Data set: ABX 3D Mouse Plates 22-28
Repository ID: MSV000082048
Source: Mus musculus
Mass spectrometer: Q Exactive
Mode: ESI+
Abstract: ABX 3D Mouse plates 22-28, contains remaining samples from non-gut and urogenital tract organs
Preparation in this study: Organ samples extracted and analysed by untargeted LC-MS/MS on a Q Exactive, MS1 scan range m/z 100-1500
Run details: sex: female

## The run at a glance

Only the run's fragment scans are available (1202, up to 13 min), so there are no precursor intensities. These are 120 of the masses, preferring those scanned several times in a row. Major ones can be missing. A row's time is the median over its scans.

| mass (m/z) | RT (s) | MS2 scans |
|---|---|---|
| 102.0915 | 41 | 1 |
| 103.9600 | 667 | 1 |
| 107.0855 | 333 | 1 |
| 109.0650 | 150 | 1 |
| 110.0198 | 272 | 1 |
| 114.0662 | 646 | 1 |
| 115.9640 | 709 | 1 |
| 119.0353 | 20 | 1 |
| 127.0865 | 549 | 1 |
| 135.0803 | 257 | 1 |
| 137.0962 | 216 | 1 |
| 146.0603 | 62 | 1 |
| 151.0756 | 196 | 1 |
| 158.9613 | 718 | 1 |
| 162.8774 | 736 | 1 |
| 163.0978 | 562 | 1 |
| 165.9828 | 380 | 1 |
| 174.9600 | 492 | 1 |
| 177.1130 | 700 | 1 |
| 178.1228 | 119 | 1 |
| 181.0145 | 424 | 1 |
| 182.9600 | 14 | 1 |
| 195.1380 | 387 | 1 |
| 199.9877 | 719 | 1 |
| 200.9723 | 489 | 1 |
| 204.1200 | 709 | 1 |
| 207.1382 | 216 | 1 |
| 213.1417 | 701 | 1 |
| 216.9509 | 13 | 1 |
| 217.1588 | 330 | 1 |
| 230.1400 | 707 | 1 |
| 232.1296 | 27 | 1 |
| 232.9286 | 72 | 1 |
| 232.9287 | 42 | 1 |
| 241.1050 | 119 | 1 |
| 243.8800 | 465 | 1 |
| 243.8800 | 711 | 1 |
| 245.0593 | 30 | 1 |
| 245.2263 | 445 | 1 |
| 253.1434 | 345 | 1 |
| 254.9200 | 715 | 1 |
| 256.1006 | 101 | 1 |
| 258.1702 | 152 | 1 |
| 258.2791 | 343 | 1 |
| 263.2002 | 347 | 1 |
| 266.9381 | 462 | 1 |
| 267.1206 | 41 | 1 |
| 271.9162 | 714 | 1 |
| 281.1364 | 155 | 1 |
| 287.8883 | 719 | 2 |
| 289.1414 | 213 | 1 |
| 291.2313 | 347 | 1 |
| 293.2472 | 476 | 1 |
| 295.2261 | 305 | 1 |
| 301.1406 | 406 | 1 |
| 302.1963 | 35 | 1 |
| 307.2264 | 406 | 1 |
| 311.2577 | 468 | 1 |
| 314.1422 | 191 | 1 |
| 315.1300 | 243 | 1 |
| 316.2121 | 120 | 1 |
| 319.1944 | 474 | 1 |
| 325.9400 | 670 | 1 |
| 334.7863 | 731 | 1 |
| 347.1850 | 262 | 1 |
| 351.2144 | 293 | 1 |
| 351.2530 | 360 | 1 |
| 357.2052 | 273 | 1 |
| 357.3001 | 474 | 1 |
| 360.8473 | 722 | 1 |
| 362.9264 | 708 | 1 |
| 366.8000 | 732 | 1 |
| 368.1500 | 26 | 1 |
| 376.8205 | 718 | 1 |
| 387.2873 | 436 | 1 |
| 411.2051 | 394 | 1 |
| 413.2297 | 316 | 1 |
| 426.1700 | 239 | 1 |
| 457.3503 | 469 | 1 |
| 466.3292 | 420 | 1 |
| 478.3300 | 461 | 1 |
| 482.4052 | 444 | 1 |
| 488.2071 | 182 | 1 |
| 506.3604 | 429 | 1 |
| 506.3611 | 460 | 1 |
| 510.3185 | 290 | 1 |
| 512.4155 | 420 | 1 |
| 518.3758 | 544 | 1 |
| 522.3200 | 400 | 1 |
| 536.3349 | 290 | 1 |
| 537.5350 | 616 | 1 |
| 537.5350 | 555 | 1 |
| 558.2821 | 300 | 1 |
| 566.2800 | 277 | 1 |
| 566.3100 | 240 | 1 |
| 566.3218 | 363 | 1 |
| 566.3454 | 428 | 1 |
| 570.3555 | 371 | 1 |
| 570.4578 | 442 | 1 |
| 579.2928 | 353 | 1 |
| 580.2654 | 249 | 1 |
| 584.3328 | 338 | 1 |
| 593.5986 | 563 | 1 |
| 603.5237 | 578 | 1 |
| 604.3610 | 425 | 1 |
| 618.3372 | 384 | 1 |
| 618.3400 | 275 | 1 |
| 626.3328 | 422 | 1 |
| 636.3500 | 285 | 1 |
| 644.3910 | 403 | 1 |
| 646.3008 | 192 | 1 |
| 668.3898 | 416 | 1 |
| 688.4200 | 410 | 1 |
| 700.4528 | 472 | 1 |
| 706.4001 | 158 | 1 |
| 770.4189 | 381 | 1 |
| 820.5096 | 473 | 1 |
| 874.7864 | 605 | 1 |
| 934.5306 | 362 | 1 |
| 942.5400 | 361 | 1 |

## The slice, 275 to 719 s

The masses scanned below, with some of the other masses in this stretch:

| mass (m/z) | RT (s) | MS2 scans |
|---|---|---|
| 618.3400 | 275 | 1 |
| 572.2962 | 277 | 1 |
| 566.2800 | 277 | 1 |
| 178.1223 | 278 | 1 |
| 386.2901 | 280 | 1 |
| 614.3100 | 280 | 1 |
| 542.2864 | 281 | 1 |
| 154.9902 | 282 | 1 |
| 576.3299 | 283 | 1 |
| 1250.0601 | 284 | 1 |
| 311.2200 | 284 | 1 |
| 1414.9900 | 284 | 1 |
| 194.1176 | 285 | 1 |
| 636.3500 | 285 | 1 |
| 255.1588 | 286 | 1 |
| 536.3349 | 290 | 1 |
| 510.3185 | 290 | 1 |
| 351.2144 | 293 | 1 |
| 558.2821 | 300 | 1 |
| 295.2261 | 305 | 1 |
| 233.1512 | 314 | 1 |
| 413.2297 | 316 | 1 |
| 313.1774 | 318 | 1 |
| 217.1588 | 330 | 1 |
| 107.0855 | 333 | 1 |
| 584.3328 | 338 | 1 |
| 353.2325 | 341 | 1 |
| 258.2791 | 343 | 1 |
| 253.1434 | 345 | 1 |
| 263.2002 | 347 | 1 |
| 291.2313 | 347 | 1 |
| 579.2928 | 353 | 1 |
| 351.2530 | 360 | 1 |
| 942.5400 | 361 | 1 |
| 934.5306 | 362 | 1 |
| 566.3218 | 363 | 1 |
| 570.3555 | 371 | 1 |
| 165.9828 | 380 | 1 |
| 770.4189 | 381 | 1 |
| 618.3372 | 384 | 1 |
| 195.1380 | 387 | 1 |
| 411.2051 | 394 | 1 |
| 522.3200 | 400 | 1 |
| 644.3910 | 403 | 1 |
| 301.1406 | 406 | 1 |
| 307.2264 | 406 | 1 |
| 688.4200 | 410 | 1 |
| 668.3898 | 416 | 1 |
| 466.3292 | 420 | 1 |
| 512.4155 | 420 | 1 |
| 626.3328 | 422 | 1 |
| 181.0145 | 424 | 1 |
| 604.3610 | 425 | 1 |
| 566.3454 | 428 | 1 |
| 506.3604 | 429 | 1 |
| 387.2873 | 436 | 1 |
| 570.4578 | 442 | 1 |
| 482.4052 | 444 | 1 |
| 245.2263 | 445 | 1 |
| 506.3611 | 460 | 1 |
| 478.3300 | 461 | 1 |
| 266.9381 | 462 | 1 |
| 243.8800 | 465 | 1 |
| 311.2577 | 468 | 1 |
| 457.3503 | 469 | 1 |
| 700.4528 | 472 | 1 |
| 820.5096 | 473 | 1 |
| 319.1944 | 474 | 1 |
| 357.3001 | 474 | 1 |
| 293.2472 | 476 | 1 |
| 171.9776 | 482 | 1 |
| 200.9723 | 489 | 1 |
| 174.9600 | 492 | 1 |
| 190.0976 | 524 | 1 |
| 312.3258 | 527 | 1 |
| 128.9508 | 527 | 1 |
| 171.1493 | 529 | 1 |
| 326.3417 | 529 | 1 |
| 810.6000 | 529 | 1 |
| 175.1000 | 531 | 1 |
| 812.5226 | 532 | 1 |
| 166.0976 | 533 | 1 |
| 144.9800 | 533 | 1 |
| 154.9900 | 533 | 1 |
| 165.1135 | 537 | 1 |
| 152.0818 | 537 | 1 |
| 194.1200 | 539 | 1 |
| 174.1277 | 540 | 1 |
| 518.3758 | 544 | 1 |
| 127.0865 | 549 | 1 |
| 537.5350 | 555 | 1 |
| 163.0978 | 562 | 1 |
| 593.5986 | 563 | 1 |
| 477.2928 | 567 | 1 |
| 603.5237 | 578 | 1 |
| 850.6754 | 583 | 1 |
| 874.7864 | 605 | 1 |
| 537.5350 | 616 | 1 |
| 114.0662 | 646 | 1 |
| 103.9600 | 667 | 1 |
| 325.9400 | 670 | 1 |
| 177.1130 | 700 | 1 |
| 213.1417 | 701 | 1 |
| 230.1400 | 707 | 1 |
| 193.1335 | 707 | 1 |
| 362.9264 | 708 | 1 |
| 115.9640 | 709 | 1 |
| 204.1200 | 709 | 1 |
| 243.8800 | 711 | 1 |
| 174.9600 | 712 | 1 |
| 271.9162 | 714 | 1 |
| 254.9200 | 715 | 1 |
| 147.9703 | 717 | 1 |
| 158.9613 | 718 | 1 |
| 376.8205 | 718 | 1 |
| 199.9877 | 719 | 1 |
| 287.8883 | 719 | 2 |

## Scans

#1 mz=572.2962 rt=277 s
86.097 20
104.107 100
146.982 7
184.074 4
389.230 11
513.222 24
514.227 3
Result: Ion formula probably C26H48NNaO9P+. Estimated probability 0.56.
Fragment ions: 513.222: C23H39NaO9P+ (loss of C3H9N); 146.982: C2H5NaO4P+; 104.107: C5H14NO+; 86.097: C5H12N+

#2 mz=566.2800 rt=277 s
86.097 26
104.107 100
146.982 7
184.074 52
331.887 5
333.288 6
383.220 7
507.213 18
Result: Fragments with one fitting formula: 104.107 C5H14NO+, 86.097 C5H12N+. Possible markers: 104.107 (choline). No confident formula. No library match.

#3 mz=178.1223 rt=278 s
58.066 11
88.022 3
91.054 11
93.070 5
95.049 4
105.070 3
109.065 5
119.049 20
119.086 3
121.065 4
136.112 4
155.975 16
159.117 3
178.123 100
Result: The ion is C11H16NO+. A better scan would help confirm this. Estimated probability 0.91.
Fragment ions: 178.123: C11H16NO+ precursor; 136.112: C9H14N+ (loss of C2H2O); 121.065: C8H9O+ (loss of C3H7N); 119.086: C9H11+ (loss of C2H5NO); 119.049: C8H7O+ (loss of C3H9N); 109.065: C7H9O+ (loss of C4H7N); 105.070: C8H9+ (loss of C3H7NO); 95.049: C6H7O+ (loss of C5H9N); 93.070: C7H9+ (loss of C4H7NO); 91.054: C7H7+ (loss of C4H9NO); 58.066: C3H8N+
Possible structures for C11H16NO [M]+ (probability): (2-formylphenyl)methyl-trimethylazanium, C[N+](C)(C)Cc1ccccc1C=O, p=23%; (3-formylphenyl)methyl-trimethylazanium, C[N+](C)(C)Cc1cccc(C=O)c1, p=4%; not listed, p=73%

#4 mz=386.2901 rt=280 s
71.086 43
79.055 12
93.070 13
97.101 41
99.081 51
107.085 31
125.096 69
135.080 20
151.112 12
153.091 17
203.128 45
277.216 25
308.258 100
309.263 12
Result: Ion formula probably C21H40NO5+. This ion alone may not settle the call. Estimated probability 0.50.
Fragment ions: 308.258: C19H34NO2+ (loss of C2H6O3); 277.216: C18H29O2+; 203.128: C10H19O4+; 153.091: C9H13O2+; 151.112: C10H15O+; 135.080: C9H11O+; 125.096: C8H13O+; 107.085: C8H11+; 99.081: C6H11O+; 97.101: C7H13+; 93.070: C7H9+; 79.055: C6H7+; 71.086: C5H11+

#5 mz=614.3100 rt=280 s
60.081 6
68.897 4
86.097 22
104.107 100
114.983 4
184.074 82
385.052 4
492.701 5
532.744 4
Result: Ion formula probably C30H49NO10P+. Estimated probability 0.90. Class: Glycerophospholipids.
Fragment ions: 184.074: C5H15NO4P+; 104.107: C5H14NO+; 86.097: C5H12N+; 60.081: C3H10N+

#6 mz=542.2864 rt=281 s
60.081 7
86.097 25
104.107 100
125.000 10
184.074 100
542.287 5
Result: Fragments with one fitting formula: 104.107 C5H14NO+, 86.097 C5H12N+, 60.081 C3H10N+. Possible markers: 104.107 (choline). Formula candidates: C27H45NO8P+ 0.20. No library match.

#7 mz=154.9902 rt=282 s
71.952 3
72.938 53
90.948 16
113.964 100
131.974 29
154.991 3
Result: Likely inorganic or metal-containing ion. Estimated probability 0.80.

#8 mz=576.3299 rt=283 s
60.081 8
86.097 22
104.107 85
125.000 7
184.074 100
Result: Ion C28H51NO9P+, likely [M+H]+ of C28H50NO9P; structure open. Estimated probability 0.98. Class: Glycerophospholipids.
Fragment ions: 184.074: C5H15NO4P+; 125.000: C2H6O4P+; 104.107: C5H14NO+; 86.097: C5H12N+; 60.081: C3H10N+

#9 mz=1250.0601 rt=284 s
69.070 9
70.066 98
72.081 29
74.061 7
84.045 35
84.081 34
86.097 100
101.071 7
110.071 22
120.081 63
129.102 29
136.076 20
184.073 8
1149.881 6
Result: Fragments with one fitting formula: 136.076 C8H10NO+, 129.102 C6H13N2O+, 120.081 C8H10N+, 110.071 C5H8N3+, 101.071 C4H9N2O+, 86.097 C5H12N+, 84.081 C5H10N+, 84.045 C4H6NO+, 74.061 C3H8NO+, 72.081 C4H10N+, 70.066 C4H8N+, 69.070 C5H9+. Possible markers: 136.076 (tyrosine immonium), 120.081 (phenylalanine immonium), 110.071 (histidine immonium). No confident formula. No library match.

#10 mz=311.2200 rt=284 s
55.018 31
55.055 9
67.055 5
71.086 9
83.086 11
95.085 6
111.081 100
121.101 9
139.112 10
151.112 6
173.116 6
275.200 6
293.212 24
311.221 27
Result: Fragments with one fitting formula: 139.112 C9H15O+, 121.101 C9H13+, 111.081 C7H11O+, 95.085 C7H11+, 83.086 C6H11+, 71.086 C5H11+, 67.055 C5H7+, 55.055 C4H7+, 55.018 C3H3O+. Formula candidates: C16H32NaO4+ 0.09. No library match.

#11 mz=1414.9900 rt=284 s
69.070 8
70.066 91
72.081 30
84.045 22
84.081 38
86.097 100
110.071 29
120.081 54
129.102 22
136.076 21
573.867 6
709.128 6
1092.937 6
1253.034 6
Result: Fragments with one fitting formula: 136.076 C8H10NO+, 129.102 C6H13N2O+, 120.081 C8H10N+, 110.071 C5H8N3+, 86.097 C5H12N+, 84.081 C5H10N+, 84.045 C4H6NO+, 72.081 C4H10N+, 70.066 C4H8N+, 69.070 C5H9+. Possible markers: 136.076 (tyrosine immonium), 120.081 (phenylalanine immonium), 110.071 (histidine immonium). No confident formula. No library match.

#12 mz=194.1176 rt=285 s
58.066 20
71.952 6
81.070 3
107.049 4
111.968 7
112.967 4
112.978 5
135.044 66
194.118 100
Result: Ion C11H16NO2+, likely [M]+ of C11H16NO2; structure open. Estimated probability 0.79.
Fragment ions: 194.118: C11H16NO2+ precursor; 135.044: C8H7O2+ (loss of C3H9N); 107.049: C7H7O+ (loss of C4H9NO); 81.070: C6H9+; 58.066: C3H8N+
Possible structures for C11H16NO2 [M]+ (probability): (4-carboxyphenyl)methyl-trimethylazanium, C[N+](C)(C)Cc1ccc(C(=O)O)cc1, p=48%; (3-carboxyphenyl)methyl-trimethylazanium, C[N+](C)(C)Cc1cccc(C(=O)O)c1, p=3%; not listed, p=49%

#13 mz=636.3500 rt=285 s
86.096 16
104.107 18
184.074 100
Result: Ion formula probably C30H55NO11P+. Estimated probability 0.74. Class: Glycerophospholipids.
Fragment ions: 184.074: C5H15NO4P+; 104.107: C5H14NO+; 86.096: C5H12N+

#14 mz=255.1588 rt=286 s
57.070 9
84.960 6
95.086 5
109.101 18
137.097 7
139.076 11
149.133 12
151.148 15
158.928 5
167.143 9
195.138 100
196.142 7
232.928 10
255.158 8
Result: Ion C14H23O4+, likely [M+H]+ of C14H22O4; structure open. Estimated probability 0.90.
Fragment ions: 255.158: C14H23O4+ precursor; 195.138: C12H19O2+ (loss of C2H4O2); 167.143: C11H19O+ (loss of C3H4O3); 151.148: C11H19+; 149.133: C11H17+; 139.076: C8H11O2+; 137.097: C9H13O+; 109.101: C8H13+; 95.086: C7H11+; 57.070: C4H9+

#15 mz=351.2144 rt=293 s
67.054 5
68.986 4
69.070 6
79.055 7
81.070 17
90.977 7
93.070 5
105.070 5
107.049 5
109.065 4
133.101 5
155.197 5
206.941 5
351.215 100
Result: Ion C18H32NaO5+, likely [M+Na]+ of C18H32O5; structure open. Estimated probability 0.85. Class: Fatty Acyls. A better scan would help confirm this.
Fragment ions: 351.215: C18H32NaO5+ precursor; 133.101: C10H13+; 109.065: C7H9O+; 107.049: C7H7O+; 105.070: C8H9+; 93.070: C7H9+; 81.070: C6H9+; 79.055: C6H7+; 69.070: C5H9+; 67.054: C5H7+

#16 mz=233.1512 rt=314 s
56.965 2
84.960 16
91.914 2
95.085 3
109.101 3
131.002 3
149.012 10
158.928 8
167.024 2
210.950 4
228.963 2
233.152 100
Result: The ion is C13H22NaO2+. This ion alone may not settle the call.

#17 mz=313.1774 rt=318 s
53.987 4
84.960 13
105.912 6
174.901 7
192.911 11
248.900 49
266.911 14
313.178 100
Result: Ion formula probably C18H26NaO3+. This ion alone may not settle the call.

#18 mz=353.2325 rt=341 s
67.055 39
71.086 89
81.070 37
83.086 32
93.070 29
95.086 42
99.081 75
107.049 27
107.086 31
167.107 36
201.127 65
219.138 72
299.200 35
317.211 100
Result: Tentatively 15-keto Prostaglandin E1, CCCCCC(=O)C=CC1C(O)CC(=O)C1CCCCCCC(=O)O (C20H32O5, [M+H]+). Estimated probability 0.64.
Fragment ions: 317.211: C20H29O3+ (loss of 2 H2O); 299.200: C20H27O2+ (loss of 3 H2O); 219.138: C14H19O2+; 167.107: C10H15O2+; 107.086: C8H11+; 107.049: C7H7O+; 99.081: C6H11O+; 95.086: C7H11+; 93.070: C7H9+; 83.086: C6H11+; 81.070: C6H9+; 71.086: C5H11+; 67.055: C5H7+
Possible structures for C20H32O5 [M+H]+ (probability): 15-keto Prostaglandin E1, CCCCCC(=O)C=CC1C(O)CC(=O)C1CCCCCCC(=O)O, p=64%; not listed, p=36%

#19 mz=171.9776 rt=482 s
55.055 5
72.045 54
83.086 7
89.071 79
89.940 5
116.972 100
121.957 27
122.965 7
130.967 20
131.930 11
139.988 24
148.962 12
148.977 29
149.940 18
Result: Likely inorganic or metal-containing ion. Estimated probability 0.80.

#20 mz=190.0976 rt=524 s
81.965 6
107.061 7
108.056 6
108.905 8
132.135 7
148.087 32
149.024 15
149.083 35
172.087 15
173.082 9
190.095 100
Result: Losses from the precursor: H2O to 172.087, C2H2O to 148.087. Fragments with one fitting formula: 172.087 C10H10N3+, 149.083 C7H9N4+, 148.087 C8H10N3+, 108.056 C5H6N3+, 107.061 C6H7N2+. No confident formula. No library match.

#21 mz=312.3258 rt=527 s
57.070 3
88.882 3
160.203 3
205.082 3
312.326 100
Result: The ion is C20H42NO+.

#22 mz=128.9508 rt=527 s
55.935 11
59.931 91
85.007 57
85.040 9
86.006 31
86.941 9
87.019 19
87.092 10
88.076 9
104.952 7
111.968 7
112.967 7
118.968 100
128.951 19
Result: Likely inorganic or metal-containing ion. Estimated probability 0.80.

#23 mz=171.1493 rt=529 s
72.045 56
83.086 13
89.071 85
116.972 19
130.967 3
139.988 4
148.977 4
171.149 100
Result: Tentatively 3-Cyclohexyl-1,1-dimethylurea, CN(C)C(=O)NC1CCCCC1 (C9H18N2O, [M+H]+). Estimated probability 0.58.
Fragment ions: 171.149: C9H19N2O+ precursor; 89.071: C3H9N2O+ (loss of C6H10); 83.086: C6H11+ (loss of C3H8N2O); 72.045: C3H6NO+ (loss of C6H13N)
Possible structures for C9H18N2O [M+H]+ (probability): 3-Cyclohexyl-1,1-dimethylurea, CN(C)C(=O)NC1CCCCC1, p=58%; not listed, p=42%

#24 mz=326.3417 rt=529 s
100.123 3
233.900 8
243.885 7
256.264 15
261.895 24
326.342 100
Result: Ion formula probably C21H44NO+. A better scan would help confirm this.

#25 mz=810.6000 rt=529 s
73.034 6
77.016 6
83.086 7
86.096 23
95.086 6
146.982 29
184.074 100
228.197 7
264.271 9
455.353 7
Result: Ion C46H85NO8P+, likely [M+H]+ of C46H84NO8P; structure open. Estimated probability 0.88. Class: Glycerophospholipids. A better scan would help confirm this.
Fragment ions: 455.353: C30H47O3+; 184.074: C5H15NO4P+; 95.086: C7H11+; 86.096: C5H12N+; 83.086: C6H11+

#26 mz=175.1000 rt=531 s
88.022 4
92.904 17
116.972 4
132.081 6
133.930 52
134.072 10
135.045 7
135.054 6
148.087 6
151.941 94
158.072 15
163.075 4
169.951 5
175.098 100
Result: Fragments with one fitting formula: 148.087 C8H10N3+, 134.072 C7H8N3+, 132.081 C9H10N+. No confident formula. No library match.

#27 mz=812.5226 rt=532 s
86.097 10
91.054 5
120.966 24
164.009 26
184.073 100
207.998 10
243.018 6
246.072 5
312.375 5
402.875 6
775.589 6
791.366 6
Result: Ion formula probably C47H75NO8P+. Estimated probability 0.78. Class: Glycerophospholipids.
Fragment ions: 184.073: C5H15NO4P+; 91.054: C7H7+; 86.097: C5H12N+

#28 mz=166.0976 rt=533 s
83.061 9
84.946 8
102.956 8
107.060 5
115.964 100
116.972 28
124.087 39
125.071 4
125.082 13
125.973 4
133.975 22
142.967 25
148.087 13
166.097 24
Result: Ion formula probably C8H12N3O+. A better scan would help confirm this. Much of the strong signal is not assigned to this ion.

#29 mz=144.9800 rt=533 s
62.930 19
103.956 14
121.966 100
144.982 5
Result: Likely inorganic or metal-containing ion. A better scan would help confirm this. Estimated probability 0.78.

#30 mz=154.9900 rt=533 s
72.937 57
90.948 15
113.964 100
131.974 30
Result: Likely inorganic or metal-containing ion. Estimated probability 0.80.

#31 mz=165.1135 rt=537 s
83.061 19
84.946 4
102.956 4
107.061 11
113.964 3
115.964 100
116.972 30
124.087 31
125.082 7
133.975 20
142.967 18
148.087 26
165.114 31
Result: The ion is C8H13N4+. A better scan would help confirm this. Much of the strong signal is not assigned to this ion.

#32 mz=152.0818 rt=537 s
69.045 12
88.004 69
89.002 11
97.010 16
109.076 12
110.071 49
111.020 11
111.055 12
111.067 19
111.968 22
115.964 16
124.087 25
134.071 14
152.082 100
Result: Ion formula probably C7H10N3O+.

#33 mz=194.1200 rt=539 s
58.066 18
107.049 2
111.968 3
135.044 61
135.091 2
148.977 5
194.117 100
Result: Ion C11H16NO2+, likely [M+H]+ of C11H15NO2; structure open. Estimated probability 0.87.
Fragment ions: 194.117: C11H16NO2+ precursor; 135.044: C8H7O2+ (loss of C3H9N); 58.066: C3H8N+
Possible structures for C11H15NO2 [M+H]+ (probability): Butyl 4-aminobenzoate, CCCCOC(=O)c1ccc(N)cc1, p=35%; pentyl pyridine-4-carboxylate, CCCCCOC(=O)c1ccncc1, p=4%; not listed, p=61%

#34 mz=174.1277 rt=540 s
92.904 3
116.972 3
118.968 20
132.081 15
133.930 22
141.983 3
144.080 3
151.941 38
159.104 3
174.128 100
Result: The ion is C12H16N+. A better scan would help confirm this.

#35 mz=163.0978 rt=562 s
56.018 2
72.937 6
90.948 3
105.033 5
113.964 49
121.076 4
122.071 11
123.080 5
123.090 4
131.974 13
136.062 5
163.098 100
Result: Ion formula probably C8H11N4+. This spectrum alone may not be enough to confirm it.

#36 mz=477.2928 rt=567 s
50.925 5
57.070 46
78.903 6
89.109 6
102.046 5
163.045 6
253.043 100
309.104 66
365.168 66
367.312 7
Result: Ion formula probably C28H43FO3P+. Estimated probability 0.62.
Fragment ions: 365.168: C20H27FO3P+; 309.104: C16H19FO3P+; 57.070: C4H9+
Possible structures for C28H42FO3P [M+H]+ (probability): CC(C)(C)c1ccc(OP(=O)(F)Oc2ccc(C(C)(C)C)cc2C(C)(C)C)c(C(C)(C)C)c1, p=49%; not listed, p=51%

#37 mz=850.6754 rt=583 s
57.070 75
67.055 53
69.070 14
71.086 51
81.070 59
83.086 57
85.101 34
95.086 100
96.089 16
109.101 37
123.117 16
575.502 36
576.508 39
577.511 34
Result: Likely the lipid HexCer 42:1;O3 (C48H93NO9, [M+Na]+). A better scan would help confirm this. Estimated probability 0.73.
Fragment ions: 123.117: C9H15+; 109.101: C8H13+; 95.086: C7H11+; 85.101: C6H13+; 83.086: C6H11+; 81.070: C6H9+; 71.086: C5H11+; 69.070: C5H9+; 67.055: C5H7+; 57.070: C4H9+

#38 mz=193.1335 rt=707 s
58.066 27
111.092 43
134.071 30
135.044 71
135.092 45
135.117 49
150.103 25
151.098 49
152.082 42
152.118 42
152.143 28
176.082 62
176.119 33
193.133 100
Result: Ion C11H17N2O+, likely [M+H]+ of C11H16N2O; structure open.

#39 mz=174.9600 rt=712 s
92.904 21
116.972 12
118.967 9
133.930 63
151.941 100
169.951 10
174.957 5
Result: Likely inorganic or metal-containing ion. Estimated probability 0.80.

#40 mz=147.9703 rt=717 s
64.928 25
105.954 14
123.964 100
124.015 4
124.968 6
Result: Likely inorganic or metal-containing ion. Estimated probability 0.80.

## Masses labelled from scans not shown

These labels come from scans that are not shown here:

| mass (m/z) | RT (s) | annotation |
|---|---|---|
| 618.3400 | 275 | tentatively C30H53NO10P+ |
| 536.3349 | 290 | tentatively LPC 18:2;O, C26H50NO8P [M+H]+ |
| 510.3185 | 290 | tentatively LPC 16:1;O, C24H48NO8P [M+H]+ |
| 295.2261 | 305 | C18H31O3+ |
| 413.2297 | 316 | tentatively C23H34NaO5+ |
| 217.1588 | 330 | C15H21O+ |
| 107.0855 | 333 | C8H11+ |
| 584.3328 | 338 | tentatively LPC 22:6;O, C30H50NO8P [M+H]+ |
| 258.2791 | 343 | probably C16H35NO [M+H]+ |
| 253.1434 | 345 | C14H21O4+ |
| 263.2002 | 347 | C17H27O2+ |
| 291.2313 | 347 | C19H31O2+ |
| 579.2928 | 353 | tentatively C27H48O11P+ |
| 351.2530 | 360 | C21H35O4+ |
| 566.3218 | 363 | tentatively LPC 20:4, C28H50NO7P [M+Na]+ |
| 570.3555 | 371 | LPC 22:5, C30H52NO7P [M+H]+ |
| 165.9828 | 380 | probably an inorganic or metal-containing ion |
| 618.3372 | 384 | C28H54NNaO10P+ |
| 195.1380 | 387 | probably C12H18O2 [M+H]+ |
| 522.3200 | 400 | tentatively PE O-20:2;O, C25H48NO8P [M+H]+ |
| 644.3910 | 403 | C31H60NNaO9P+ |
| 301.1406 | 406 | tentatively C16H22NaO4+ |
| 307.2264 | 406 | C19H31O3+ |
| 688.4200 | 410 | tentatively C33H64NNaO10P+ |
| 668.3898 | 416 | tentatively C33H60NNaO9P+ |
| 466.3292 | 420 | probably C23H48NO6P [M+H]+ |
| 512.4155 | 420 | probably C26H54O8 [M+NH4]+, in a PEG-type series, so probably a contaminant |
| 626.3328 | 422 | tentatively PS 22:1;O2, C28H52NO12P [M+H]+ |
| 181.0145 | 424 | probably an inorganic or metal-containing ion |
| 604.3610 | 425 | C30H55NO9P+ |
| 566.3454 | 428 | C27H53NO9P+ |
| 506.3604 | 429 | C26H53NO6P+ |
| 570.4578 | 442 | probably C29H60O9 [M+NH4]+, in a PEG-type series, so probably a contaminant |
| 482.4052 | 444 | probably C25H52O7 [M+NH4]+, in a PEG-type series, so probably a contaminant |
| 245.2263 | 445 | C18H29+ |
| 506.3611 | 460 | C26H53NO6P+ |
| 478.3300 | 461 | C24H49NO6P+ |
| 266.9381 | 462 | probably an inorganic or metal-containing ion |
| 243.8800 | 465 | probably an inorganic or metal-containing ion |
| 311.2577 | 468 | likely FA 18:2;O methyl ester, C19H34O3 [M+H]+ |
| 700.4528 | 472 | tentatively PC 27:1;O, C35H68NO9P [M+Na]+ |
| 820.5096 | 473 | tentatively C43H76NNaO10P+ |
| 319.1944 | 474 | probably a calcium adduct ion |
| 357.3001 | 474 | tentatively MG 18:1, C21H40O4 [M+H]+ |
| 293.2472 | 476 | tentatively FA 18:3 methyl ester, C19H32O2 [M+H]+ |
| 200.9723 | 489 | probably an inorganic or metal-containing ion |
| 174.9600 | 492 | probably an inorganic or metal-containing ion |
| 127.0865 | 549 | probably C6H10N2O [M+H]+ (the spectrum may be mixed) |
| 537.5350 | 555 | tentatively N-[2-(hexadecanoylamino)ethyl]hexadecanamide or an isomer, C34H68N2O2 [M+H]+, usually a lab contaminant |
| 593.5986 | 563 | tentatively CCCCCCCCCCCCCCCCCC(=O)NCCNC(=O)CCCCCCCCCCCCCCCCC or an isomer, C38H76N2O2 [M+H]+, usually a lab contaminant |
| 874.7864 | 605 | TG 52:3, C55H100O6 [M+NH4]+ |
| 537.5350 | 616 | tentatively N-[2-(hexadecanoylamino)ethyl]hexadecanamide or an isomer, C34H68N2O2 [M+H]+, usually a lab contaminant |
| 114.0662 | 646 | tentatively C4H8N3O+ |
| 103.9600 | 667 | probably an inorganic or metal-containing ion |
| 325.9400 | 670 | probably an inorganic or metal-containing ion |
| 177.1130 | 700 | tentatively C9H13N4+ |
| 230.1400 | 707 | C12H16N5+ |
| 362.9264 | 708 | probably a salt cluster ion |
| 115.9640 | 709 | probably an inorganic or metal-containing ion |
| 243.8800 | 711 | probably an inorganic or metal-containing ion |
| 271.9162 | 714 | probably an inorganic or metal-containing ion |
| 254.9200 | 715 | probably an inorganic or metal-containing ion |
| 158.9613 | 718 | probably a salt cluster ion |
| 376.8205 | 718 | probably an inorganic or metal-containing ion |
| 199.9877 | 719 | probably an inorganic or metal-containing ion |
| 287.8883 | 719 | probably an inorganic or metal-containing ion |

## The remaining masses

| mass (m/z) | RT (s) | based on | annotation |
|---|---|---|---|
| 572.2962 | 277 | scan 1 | tentatively C26H48NNaO9P+ |
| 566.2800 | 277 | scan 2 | unknown |
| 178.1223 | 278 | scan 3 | probably C11H16NO+ |
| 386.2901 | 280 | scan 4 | tentatively C21H40NO5+ |
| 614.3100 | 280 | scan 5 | tentatively C30H49NO10P+ |
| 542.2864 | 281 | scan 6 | unknown |
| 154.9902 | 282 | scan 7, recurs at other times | probably an inorganic or metal-containing ion (perhaps background, or a peak's tail) |
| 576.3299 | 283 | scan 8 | probably C28H50NO9P [M+H]+ |
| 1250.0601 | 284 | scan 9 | unknown |
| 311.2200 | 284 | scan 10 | unknown |
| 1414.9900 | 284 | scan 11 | unknown |
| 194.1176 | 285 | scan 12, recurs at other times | probably C11H16NO2 [M]+ (perhaps background, or a peak's tail) |
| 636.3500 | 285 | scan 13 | tentatively C30H55NO11P+ |
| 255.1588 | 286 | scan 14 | probably C14H22O4 [M+H]+ |
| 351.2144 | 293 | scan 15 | probably C18H32O5 [M+Na]+ |
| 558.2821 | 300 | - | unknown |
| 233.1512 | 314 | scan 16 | probably C13H22NaO2+ |
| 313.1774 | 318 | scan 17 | tentatively C18H26NaO3+ |
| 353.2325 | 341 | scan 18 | tentatively 15-keto Prostaglandin E1, C20H32O5 [M+H]+ |
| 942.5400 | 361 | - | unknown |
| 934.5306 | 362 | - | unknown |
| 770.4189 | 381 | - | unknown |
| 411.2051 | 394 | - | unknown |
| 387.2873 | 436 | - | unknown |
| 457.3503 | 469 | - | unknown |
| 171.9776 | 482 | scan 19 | probably an inorganic or metal-containing ion |
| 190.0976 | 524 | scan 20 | unknown |
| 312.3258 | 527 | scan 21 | probably C20H42NO+ |
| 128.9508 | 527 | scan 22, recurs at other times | probably an inorganic or metal-containing ion (perhaps background, or a peak's tail) |
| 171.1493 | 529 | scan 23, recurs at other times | tentatively 3-Cyclohexyl-1,1-dimethylurea, C9H18N2O [M+H]+ (perhaps background, or a peak's tail) |
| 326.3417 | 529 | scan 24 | tentatively C21H44NO+ |
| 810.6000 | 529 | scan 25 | probably C46H84NO8P [M+H]+ |
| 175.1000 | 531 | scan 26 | unknown |
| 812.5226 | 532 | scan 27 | tentatively C47H75NO8P+ |
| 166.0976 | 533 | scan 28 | tentatively C8H12N3O+ (the spectrum may be mixed) |
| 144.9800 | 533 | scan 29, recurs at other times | probably an inorganic or metal-containing ion (perhaps background, or a peak's tail) |
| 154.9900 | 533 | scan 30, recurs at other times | probably an inorganic or metal-containing ion (perhaps background, or a peak's tail) |
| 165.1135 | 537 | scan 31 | probably C8H13N4+ (the spectrum may be mixed) |
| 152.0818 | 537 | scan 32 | tentatively C7H10N3O+ |
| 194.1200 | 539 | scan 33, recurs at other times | probably C11H15NO2 [M+H]+ (perhaps background, or a peak's tail) |
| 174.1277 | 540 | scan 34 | probably C12H16N+ |
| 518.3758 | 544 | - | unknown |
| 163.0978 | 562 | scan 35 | tentatively C8H11N4+ |
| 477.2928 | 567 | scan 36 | tentatively C28H43FO3P+ |
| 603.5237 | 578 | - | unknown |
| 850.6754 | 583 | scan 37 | likely HexCer 42:1;O3, C48H93NO9 [M+Na]+ |
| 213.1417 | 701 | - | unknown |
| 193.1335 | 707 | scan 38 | probably C11H16N2O [M+H]+ |
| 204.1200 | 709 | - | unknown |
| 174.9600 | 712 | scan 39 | probably an inorganic or metal-containing ion |
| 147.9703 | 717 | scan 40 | probably an inorganic or metal-containing ion |